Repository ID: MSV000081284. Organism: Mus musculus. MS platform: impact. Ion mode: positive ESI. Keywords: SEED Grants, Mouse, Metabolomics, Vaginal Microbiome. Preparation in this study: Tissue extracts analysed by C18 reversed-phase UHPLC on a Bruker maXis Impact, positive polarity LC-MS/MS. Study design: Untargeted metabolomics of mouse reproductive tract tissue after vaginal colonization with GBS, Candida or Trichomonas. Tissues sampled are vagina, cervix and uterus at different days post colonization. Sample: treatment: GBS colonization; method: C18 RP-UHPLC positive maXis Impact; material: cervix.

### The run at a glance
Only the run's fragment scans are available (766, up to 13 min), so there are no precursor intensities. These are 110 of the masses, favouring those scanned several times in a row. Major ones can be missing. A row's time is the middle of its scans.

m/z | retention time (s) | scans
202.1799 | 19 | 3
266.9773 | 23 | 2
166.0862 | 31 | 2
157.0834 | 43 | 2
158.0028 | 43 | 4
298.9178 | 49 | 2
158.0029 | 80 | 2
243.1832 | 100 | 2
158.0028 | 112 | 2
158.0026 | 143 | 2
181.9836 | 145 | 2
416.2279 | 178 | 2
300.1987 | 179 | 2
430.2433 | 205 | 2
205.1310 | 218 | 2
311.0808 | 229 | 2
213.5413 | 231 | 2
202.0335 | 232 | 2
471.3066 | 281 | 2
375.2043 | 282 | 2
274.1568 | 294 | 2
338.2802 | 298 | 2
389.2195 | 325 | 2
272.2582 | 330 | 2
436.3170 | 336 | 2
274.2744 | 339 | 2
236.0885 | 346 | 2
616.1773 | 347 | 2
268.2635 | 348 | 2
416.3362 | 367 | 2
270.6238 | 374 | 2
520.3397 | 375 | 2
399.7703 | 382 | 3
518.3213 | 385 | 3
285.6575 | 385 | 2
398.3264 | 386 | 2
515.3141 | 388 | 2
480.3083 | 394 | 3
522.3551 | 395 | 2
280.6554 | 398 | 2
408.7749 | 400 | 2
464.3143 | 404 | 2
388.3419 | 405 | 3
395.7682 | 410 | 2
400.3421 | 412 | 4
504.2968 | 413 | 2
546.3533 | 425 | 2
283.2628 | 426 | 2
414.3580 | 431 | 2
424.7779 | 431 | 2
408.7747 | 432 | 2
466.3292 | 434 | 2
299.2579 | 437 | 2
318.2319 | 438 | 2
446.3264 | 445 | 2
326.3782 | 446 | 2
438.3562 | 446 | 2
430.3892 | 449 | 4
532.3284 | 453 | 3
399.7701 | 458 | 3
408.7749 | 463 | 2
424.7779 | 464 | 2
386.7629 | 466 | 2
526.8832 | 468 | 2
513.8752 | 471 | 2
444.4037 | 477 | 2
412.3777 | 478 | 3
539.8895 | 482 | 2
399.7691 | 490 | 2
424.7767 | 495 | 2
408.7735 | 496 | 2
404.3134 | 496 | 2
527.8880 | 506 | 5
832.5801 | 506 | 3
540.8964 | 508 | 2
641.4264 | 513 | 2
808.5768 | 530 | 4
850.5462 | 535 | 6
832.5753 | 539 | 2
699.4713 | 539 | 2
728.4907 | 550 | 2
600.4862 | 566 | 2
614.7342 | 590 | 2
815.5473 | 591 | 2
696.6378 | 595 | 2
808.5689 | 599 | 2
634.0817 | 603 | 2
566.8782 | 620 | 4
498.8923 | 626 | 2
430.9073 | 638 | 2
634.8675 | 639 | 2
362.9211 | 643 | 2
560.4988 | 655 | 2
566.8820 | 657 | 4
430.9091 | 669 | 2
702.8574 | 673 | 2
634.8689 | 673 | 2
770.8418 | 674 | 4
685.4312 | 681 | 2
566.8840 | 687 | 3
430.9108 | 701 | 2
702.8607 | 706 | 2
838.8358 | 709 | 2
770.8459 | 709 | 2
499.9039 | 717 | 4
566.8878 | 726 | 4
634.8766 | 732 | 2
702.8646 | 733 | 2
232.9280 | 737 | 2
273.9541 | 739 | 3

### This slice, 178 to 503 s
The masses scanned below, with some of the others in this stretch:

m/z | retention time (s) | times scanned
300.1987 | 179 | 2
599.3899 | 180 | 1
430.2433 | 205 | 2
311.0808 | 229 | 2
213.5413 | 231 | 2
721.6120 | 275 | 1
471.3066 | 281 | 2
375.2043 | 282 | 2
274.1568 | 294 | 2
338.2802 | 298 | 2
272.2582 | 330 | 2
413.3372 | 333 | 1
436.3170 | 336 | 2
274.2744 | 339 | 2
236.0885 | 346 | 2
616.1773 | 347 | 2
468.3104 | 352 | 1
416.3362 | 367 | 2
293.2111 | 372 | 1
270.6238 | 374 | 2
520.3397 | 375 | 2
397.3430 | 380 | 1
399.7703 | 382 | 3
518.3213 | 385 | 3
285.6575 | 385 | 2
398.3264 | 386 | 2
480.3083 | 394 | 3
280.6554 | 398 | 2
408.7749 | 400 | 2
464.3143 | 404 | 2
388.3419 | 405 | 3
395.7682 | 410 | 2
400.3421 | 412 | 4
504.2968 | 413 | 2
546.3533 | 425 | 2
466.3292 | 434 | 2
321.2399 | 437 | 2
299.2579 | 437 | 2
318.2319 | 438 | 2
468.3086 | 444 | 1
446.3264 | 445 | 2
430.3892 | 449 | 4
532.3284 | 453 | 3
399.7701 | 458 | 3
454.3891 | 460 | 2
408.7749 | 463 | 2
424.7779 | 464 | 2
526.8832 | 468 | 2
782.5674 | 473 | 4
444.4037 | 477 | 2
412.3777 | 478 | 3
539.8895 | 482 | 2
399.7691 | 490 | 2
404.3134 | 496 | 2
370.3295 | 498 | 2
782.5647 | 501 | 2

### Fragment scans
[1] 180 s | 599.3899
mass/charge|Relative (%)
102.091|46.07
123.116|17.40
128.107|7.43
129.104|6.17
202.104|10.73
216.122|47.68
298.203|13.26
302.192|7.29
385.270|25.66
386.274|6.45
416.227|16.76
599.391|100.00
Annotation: Low-mass fragments fit 128.107 C7H14NO+, 102.091 C5H12NO+. No formula scored well. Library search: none.

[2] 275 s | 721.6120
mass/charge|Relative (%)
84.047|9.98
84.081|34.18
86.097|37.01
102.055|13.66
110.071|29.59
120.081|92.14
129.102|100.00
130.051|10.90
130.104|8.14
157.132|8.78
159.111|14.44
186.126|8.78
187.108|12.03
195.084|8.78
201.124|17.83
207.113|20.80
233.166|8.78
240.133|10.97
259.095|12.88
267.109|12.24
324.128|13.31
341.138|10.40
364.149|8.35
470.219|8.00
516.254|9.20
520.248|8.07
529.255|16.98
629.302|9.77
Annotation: Low-mass fragments fit 129.102 C6H13N2O+, 120.081 C8H10N+, 110.071 C5H8N3+, 84.081 C5H10N+. Commonly read as 120.081 (phenylalanine immonium), 110.071 (histidine immonium), 84.081 (lysine or pipecolate immonium), though other structures fit. No formula scored well. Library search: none.

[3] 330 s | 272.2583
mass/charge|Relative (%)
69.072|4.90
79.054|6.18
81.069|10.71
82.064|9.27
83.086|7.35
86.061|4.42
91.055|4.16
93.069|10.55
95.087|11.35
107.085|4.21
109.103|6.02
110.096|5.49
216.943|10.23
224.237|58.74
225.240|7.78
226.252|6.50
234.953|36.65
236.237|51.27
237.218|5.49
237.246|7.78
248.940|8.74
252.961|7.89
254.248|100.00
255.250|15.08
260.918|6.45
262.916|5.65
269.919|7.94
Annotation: C16H34NO2+; most likely C16H33NO2 as [M+H]+. No structure assigned.
Fragment ions: m/z 254.248 C16H32NO+; m/z 236.237 C16H30N+; m/z 224.237 C15H30N+; m/z 110.096 C7H12N+; m/z 107.085 C8H11+; m/z 93.069 C7H9+; m/z 91.055 C7H7+; m/z 83.086 C6H11+; m/z 81.069 C6H9+; m/z 79.054 C6H7+

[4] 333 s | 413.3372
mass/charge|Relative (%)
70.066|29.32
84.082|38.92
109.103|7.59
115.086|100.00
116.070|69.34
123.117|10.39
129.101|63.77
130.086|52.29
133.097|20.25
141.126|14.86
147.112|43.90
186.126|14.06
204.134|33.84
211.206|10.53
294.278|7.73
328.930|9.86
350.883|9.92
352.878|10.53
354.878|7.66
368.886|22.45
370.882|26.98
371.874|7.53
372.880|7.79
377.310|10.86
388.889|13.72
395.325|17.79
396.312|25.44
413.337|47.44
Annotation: C23H45N2O4+; most likely C23H44N2O4 as [M+H]+. No structure assigned.
Fragment ions: m/z 413.337 C23H45N2O4+ (precursor); m/z 396.312 C23H42NO4+; m/z 395.325 C23H43N2O3+; m/z 294.278 C19H36NO+; m/z 211.206 C14H27O+; m/z 147.112 C6H15N2O2+; m/z 141.126 C9H17O+; m/z 133.097 C5H13N2O2+; m/z 130.086 C6H12NO2+; m/z 129.101 C6H13N2O+; m/z 123.117 C9H15+; m/z 116.070 C5H10NO2+; m/z 115.086 C5H11N2O+; m/z 84.082 C5H10N+
Structure candidates for C23H44N2O4 [M+H]+, most likely first: CCCCCCCCC(=O)CCCCCCCCC(=O)NC(CCCN)C(=O)O (in silico) 4%; CCCCCCCCCC(=O)CCCCCCCC(=O)NC(CCCN)C(=O)O (in silico) 3%; other 93%

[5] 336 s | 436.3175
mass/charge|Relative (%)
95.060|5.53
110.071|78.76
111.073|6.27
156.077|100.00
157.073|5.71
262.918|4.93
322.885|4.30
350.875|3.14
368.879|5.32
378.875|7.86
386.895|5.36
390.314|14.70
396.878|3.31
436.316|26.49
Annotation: Low-mass fragments fit 156.077 C6H10N3O2+, 110.071 C5H8N3+, 95.060 C5H7N2+. Commonly read as 110.071 (histidine immonium), though other structures fit. Ranked ion formulas (unconfirmed): C24H42N3O4+ 0.32. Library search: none.

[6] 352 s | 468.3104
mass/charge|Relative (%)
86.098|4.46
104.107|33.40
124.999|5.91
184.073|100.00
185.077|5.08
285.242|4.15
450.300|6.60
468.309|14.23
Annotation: Composition C22H47NO7P+; not identified further. Likely class: Glycerophospholipids.
Fragment ions: m/z 468.309 C22H47NO7P+ (precursor); m/z 285.242 C17H33O3+; m/z 184.073 C5H15NO4P+; m/z 124.999 C2H6O4P+; m/z 104.107 C5H14NO+

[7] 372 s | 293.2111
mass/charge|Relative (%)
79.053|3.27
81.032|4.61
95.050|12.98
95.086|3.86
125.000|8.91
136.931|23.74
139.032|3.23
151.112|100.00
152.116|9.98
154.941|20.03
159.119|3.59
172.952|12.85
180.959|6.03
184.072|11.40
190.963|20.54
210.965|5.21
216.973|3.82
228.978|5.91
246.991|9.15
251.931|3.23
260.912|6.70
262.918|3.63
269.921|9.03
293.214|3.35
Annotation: Best ion formula, uncertain: C18H29O3+.
Fragment ions: m/z 293.214 C18H29O3+ (precursor); m/z 151.112 C10H15O+; m/z 95.050 C6H7O+
Structure candidates for C18H28O3 [M+H]+, most likely first: Mueggelone, CCC=CCC1OC1C=CC1CCCCCCCC(=O)O1 18%; 12,13(S)-EOTrE, CCC=CCC1OC1=CC=CCCCCCCCC(=O)O 4%; other 78%

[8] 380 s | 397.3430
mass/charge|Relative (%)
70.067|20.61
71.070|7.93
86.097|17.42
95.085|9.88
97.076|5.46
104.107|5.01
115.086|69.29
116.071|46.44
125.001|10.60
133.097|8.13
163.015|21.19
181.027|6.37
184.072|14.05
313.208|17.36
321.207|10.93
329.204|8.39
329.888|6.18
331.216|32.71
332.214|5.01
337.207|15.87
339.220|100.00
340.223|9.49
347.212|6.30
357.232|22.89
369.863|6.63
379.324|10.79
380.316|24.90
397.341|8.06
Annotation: Best ion formula, uncertain: C23H45N2O3+. Some main peaks are unassigned, so the spectrum may be mixed.

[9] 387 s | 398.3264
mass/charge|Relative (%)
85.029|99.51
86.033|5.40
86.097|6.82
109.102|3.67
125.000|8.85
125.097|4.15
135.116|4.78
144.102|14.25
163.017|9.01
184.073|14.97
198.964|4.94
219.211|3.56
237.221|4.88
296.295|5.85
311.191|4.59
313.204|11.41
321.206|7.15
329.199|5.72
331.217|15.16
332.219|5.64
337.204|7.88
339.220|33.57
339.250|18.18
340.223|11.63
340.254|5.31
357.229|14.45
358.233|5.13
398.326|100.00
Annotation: Composition C23H44NO4+; not identified further. Likely class: Fatty Acyls.
Fragment ions: m/z 398.326 C23H44NO4+ (precursor); m/z 296.295 C19H38NO+; m/z 237.221 C16H29O+; m/z 144.102 C7H14NO2+; m/z 135.116 C10H15+; m/z 125.097 C8H13O+; m/z 86.097 C5H12N+; m/z 85.029 C4H5O2+

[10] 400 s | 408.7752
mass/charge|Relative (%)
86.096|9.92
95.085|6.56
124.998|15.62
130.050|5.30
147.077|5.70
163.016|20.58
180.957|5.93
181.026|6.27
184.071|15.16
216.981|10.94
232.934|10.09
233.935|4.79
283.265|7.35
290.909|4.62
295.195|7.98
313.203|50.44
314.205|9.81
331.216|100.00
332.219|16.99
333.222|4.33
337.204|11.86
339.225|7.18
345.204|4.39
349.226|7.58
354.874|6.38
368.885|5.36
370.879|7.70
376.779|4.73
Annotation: Low-mass fragments fit 130.050 C5H8NO3+, 95.085 C7H11+, 86.096 C5H12N+. No formula scored well. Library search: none.

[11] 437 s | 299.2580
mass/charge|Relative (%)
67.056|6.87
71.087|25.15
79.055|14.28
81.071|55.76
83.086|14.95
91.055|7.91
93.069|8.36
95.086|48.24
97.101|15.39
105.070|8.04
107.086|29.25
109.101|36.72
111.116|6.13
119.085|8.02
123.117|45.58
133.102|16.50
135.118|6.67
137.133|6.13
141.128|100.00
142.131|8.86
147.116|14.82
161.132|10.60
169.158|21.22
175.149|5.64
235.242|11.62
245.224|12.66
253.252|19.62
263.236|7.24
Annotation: Tentatively 10-Oxooctadecanoic acid, CCCCCCCCC(=O)CCCCCCCCC(=O)O (C18H34O3, [M+H]+). Likely class: Fatty Acyls.
Fragment ions: m/z 253.252 C17H33O+; m/z 235.242 C17H31+; m/z 169.158 C11H21O+; m/z 161.132 C12H17+; m/z 147.116 C11H15+; m/z 141.128 C9H17O+; m/z 137.133 C10H17+; m/z 135.118 C10H15+; m/z 133.102 C10H13+; m/z 123.117 C9H15+; m/z 119.085 C9H11+; m/z 111.116 C8H15+; m/z 109.101 C8H13+; m/z 107.086 C8H11+; m/z 105.070 C8H9+; m/z 97.101 C7H13+; m/z 95.086 C7H11+; m/z 93.069 C7H9+; m/z 91.055 C7H7+; m/z 83.086 C6H11+; m/z 81.071 C6H9+; m/z 79.055 C6H7+
Structure candidates for C18H34O3 [M+H]+, most likely first: 10-Oxooctadecanoic acid, CCCCCCCCC(=O)CCCCCCCCC(=O)O 65%; other 35%

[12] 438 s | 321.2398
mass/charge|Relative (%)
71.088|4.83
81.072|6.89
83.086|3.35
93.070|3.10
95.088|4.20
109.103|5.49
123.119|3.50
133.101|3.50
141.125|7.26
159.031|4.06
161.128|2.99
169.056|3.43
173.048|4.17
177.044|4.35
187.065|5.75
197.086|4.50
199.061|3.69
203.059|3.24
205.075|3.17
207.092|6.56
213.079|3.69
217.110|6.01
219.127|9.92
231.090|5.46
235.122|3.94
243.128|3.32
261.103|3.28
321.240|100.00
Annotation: Elutes with scan 11, and the two masses fit one molecule, C18H34O3, as [M+H]+ there and [M+Na]+ here. The ion is then C18H34NaO3+.

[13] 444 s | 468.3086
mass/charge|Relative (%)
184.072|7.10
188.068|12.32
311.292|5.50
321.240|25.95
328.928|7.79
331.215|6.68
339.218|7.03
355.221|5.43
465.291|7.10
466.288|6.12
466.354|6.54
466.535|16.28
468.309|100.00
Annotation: Composition C27H43NNaO4+; not identified further. Another ion of the same compound would help confirm this.

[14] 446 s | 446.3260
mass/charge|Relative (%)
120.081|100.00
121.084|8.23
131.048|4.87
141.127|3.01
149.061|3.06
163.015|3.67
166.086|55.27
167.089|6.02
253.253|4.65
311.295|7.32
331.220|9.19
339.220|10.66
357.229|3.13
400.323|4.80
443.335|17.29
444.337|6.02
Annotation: Composition C27H44NO4+; not identified further. Likely class: Carboxylic acids and derivatives. A better scan would help confirm this.
Fragment ions: m/z 311.295 C20H39O2+; m/z 253.253 C17H33O+; m/z 166.086 C9H12NO2+; m/z 131.048 C9H7O+; m/z 120.081 C8H10N+

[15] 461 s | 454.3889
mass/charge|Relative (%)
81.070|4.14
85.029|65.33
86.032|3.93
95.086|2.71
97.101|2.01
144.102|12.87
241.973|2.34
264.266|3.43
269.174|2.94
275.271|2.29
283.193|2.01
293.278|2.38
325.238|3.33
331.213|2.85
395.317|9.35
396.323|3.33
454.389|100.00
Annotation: acylcarnitine; CAR 20:1; C27H51NO4; [M+H]+.
Fragment ions: m/z 454.389 C27H52NO4+ (precursor); m/z 325.238 C19H33O4+; m/z 269.174 C15H25O4+; m/z 144.102 C7H14NO2+; m/z 95.086 C7H11+; m/z 85.029 C4H5O2+; m/z 81.070 C6H9+

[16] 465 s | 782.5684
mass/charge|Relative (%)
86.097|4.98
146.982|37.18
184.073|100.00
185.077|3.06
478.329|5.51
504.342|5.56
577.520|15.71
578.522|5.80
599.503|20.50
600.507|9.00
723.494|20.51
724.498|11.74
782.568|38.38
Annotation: Composition C42H82NNaO8P+; not identified further. Likely class: Glycerophospholipids.
Fragment ions: m/z 782.568 C42H82NNaO8P+ (precursor); m/z 723.494 C39H73NaO8P+; m/z 599.503 C39H67O4+; m/z 577.520 C37H69O4+; m/z 504.342 C24H52NNaO6P+; m/z 478.329 C24H49NO6P+; m/z 146.982 C2H5NaO4P+; m/z 86.097 C5H12N+

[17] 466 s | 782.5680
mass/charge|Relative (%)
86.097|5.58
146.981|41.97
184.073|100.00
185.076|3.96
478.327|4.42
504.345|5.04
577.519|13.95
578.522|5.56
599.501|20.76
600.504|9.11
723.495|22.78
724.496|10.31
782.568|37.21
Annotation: Composition C42H82NNaO8P+; not identified further. Likely class: Glycerophospholipids.
Fragment ions: m/z 782.568 C42H82NNaO8P+ (precursor); m/z 723.495 C39H73NaO8P+; m/z 599.501 C37H68NaO4+; m/z 577.519 C37H69O4+; m/z 504.345 C26H51NO6P+; m/z 146.981 C2H5NaO4P+

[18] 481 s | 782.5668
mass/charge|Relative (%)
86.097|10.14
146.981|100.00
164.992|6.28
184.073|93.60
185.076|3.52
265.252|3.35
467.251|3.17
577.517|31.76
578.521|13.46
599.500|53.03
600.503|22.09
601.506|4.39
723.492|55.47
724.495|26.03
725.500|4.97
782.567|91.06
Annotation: Composition C42H82NNaO8P+; not identified further. Likely class: Glycerophospholipids.
Fragment ions: m/z 782.567 C42H82NNaO8P+ (precursor); m/z 723.492 C39H73NaO8P+; m/z 599.500 C37H68NaO4+; m/z 164.992 C2H7NaO5P+; m/z 146.981 C2H5NaO4P+; m/z 86.097 C5H12N+

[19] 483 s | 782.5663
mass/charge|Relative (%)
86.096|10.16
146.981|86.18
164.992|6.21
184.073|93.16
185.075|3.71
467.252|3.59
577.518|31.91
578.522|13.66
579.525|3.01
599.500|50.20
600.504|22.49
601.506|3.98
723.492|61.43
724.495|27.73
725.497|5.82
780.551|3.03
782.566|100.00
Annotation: Composition C42H82NNaO8P+; not identified further. Likely class: Glycerophospholipids.
Fragment ions: m/z 782.566 C42H82NNaO8P+ (precursor); m/z 723.492 C39H73NaO8P+; m/z 599.500 C37H68NaO4+; m/z 164.992 C2H7NaO5P+; m/z 146.981 C2H5NaO4P+; m/z 86.096 C5H12N+

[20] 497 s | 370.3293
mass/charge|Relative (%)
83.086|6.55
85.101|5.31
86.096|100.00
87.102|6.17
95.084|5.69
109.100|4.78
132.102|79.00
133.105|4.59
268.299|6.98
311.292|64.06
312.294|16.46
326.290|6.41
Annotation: Low-mass fragments fit 132.102 C6H14NO2+, 86.096 C5H12N+, 85.101 C6H13+. Commonly read as 86.096 (leucine or isoleucine immonium), though other structures fit. No formula scored well. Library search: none.

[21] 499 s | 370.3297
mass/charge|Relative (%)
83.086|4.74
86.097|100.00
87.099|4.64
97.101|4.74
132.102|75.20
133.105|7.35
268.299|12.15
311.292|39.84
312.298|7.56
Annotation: C22H44NO3+; most likely C22H43NO3 as [M+H]+. No structure assigned. Likely class: Carboxylic acids and derivatives.
Fragment ions: m/z 268.299 C18H38N+; m/z 132.102 C6H14NO2+; m/z 97.101 C7H13+; m/z 86.097 C5H12N+; m/z 83.086 C6H11+
Structure candidates for C22H43NO3 [M+H]+, most likely first: Leu-C16:0, CCCCCCCCCCCCCCCC(=O)NC(CC(C)C)C(=O)O 38%; N-Palmitoyl isoleucine, CCCCCCCCCCCCCCCC(=O)NC(C(=O)O)C(C)CC 15%; other 47%

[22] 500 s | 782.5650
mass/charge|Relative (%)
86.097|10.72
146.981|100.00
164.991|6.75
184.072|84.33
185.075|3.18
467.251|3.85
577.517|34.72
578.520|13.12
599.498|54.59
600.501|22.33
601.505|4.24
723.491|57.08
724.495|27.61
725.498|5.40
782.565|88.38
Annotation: C42H82NNaO8P+; most likely C42H82NO8P as [M+Na]+. No structure assigned. Likely class: Glycerophospholipids.
Fragment ions: m/z 782.565 C42H82NNaO8P+ (precursor); m/z 723.491 C39H73NaO8P+; m/z 577.517 C35H70NaO4+; m/z 146.981 C2H5NaO4P+; m/z 86.097 C5H12N+

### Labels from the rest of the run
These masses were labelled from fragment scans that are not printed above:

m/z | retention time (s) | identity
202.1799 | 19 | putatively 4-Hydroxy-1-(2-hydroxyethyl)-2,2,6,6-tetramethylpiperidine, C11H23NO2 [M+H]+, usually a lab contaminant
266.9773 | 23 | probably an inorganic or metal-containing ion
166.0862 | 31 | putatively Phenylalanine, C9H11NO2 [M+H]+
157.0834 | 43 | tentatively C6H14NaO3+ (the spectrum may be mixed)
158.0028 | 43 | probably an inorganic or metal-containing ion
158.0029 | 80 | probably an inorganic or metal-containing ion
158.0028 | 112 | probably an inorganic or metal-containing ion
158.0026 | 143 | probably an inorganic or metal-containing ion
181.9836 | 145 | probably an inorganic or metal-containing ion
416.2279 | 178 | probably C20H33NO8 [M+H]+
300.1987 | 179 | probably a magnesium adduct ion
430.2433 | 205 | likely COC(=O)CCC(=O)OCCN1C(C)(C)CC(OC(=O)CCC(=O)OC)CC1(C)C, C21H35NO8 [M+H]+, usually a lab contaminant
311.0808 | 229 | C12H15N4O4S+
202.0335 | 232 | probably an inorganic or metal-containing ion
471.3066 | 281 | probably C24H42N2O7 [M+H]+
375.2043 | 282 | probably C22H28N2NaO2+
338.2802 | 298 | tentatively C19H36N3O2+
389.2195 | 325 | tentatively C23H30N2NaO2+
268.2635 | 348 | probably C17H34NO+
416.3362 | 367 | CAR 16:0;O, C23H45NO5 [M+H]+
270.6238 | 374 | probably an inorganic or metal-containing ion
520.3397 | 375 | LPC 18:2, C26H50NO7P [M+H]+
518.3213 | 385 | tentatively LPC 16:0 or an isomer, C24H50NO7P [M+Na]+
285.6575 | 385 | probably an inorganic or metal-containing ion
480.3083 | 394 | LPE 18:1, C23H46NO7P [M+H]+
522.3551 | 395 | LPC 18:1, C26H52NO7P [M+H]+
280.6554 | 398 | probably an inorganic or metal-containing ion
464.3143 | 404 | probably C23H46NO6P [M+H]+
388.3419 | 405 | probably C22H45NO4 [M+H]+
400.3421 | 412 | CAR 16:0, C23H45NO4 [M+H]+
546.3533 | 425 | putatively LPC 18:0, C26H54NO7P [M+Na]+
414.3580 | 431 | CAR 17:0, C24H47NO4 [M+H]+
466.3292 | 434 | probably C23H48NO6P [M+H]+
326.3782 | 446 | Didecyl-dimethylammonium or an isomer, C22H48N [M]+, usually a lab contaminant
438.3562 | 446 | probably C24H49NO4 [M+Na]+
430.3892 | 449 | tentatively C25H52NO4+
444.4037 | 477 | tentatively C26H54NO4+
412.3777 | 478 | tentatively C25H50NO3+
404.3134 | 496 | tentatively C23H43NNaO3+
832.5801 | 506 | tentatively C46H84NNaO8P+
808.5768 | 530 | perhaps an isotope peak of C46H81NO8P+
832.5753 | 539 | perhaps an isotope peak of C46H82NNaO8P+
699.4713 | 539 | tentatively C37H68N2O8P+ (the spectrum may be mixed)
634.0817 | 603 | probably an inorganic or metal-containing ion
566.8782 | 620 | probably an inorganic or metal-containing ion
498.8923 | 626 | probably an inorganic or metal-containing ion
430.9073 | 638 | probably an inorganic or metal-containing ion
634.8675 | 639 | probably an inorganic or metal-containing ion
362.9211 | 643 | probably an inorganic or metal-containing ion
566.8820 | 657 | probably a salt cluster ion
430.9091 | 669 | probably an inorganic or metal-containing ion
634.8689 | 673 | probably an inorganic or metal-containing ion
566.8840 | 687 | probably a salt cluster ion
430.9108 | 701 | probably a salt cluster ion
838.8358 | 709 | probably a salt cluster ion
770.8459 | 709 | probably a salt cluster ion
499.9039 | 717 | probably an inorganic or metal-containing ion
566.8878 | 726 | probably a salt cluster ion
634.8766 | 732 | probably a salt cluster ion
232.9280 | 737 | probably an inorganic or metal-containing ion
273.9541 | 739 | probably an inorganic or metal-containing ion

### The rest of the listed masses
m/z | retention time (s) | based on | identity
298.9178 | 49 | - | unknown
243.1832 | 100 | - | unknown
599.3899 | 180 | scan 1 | unknown
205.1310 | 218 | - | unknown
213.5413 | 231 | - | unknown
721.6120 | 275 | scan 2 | unknown
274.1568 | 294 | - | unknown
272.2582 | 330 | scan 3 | probably C16H33NO2 [M+H]+
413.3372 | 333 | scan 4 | probably C23H44N2O4 [M+H]+
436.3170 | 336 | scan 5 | unknown
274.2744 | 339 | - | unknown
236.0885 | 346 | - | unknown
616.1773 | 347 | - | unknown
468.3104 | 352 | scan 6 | C22H47NO7P+
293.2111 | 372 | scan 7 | tentatively C18H29O3+
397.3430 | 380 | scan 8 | tentatively C23H45N2O3+ (the spectrum may be mixed)
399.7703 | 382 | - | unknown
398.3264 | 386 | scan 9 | C23H44NO4+
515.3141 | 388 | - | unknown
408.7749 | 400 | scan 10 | unknown
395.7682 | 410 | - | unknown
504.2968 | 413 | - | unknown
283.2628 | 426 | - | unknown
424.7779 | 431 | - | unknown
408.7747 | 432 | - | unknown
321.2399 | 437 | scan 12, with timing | probably [M+Na]+ of the molecule that gives 299.2579 (tentatively 10-Oxooctadecanoic acid)
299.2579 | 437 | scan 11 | tentatively 10-Oxooctadecanoic acid, C18H34O3 [M+H]+
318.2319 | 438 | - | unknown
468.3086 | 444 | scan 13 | probably C27H43NNaO4+
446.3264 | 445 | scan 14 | probably C27H44NO4+
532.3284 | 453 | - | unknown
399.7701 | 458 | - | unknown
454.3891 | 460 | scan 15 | CAR 20:1, C27H51NO4 [M+H]+
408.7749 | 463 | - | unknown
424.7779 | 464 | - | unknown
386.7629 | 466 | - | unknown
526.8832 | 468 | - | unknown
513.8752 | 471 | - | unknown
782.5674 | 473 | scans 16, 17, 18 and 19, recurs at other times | C42H82NNaO8P+ (perhaps background, or a peak's tail)
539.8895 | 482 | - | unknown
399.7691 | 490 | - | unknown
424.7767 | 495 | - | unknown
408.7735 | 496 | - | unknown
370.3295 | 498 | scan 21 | probably C22H43NO3 [M+H]+
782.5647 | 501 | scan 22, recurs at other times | probably C42H82NO8P [M+Na]+ (perhaps background, or a peak's tail)
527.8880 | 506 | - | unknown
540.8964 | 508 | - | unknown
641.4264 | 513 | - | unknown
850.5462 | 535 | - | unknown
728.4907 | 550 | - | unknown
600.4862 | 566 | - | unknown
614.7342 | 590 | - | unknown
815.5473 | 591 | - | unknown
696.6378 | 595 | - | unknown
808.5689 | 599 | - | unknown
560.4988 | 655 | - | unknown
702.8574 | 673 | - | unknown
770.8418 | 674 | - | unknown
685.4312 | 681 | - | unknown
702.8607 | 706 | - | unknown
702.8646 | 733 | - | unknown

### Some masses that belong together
- At 437 s, 2 masses probably come from one molecule, tentatively 10-Oxooctadecanoic acid (C18H34O3): 299.2579 [M+H]+ and 321.2399 [M+Na]+.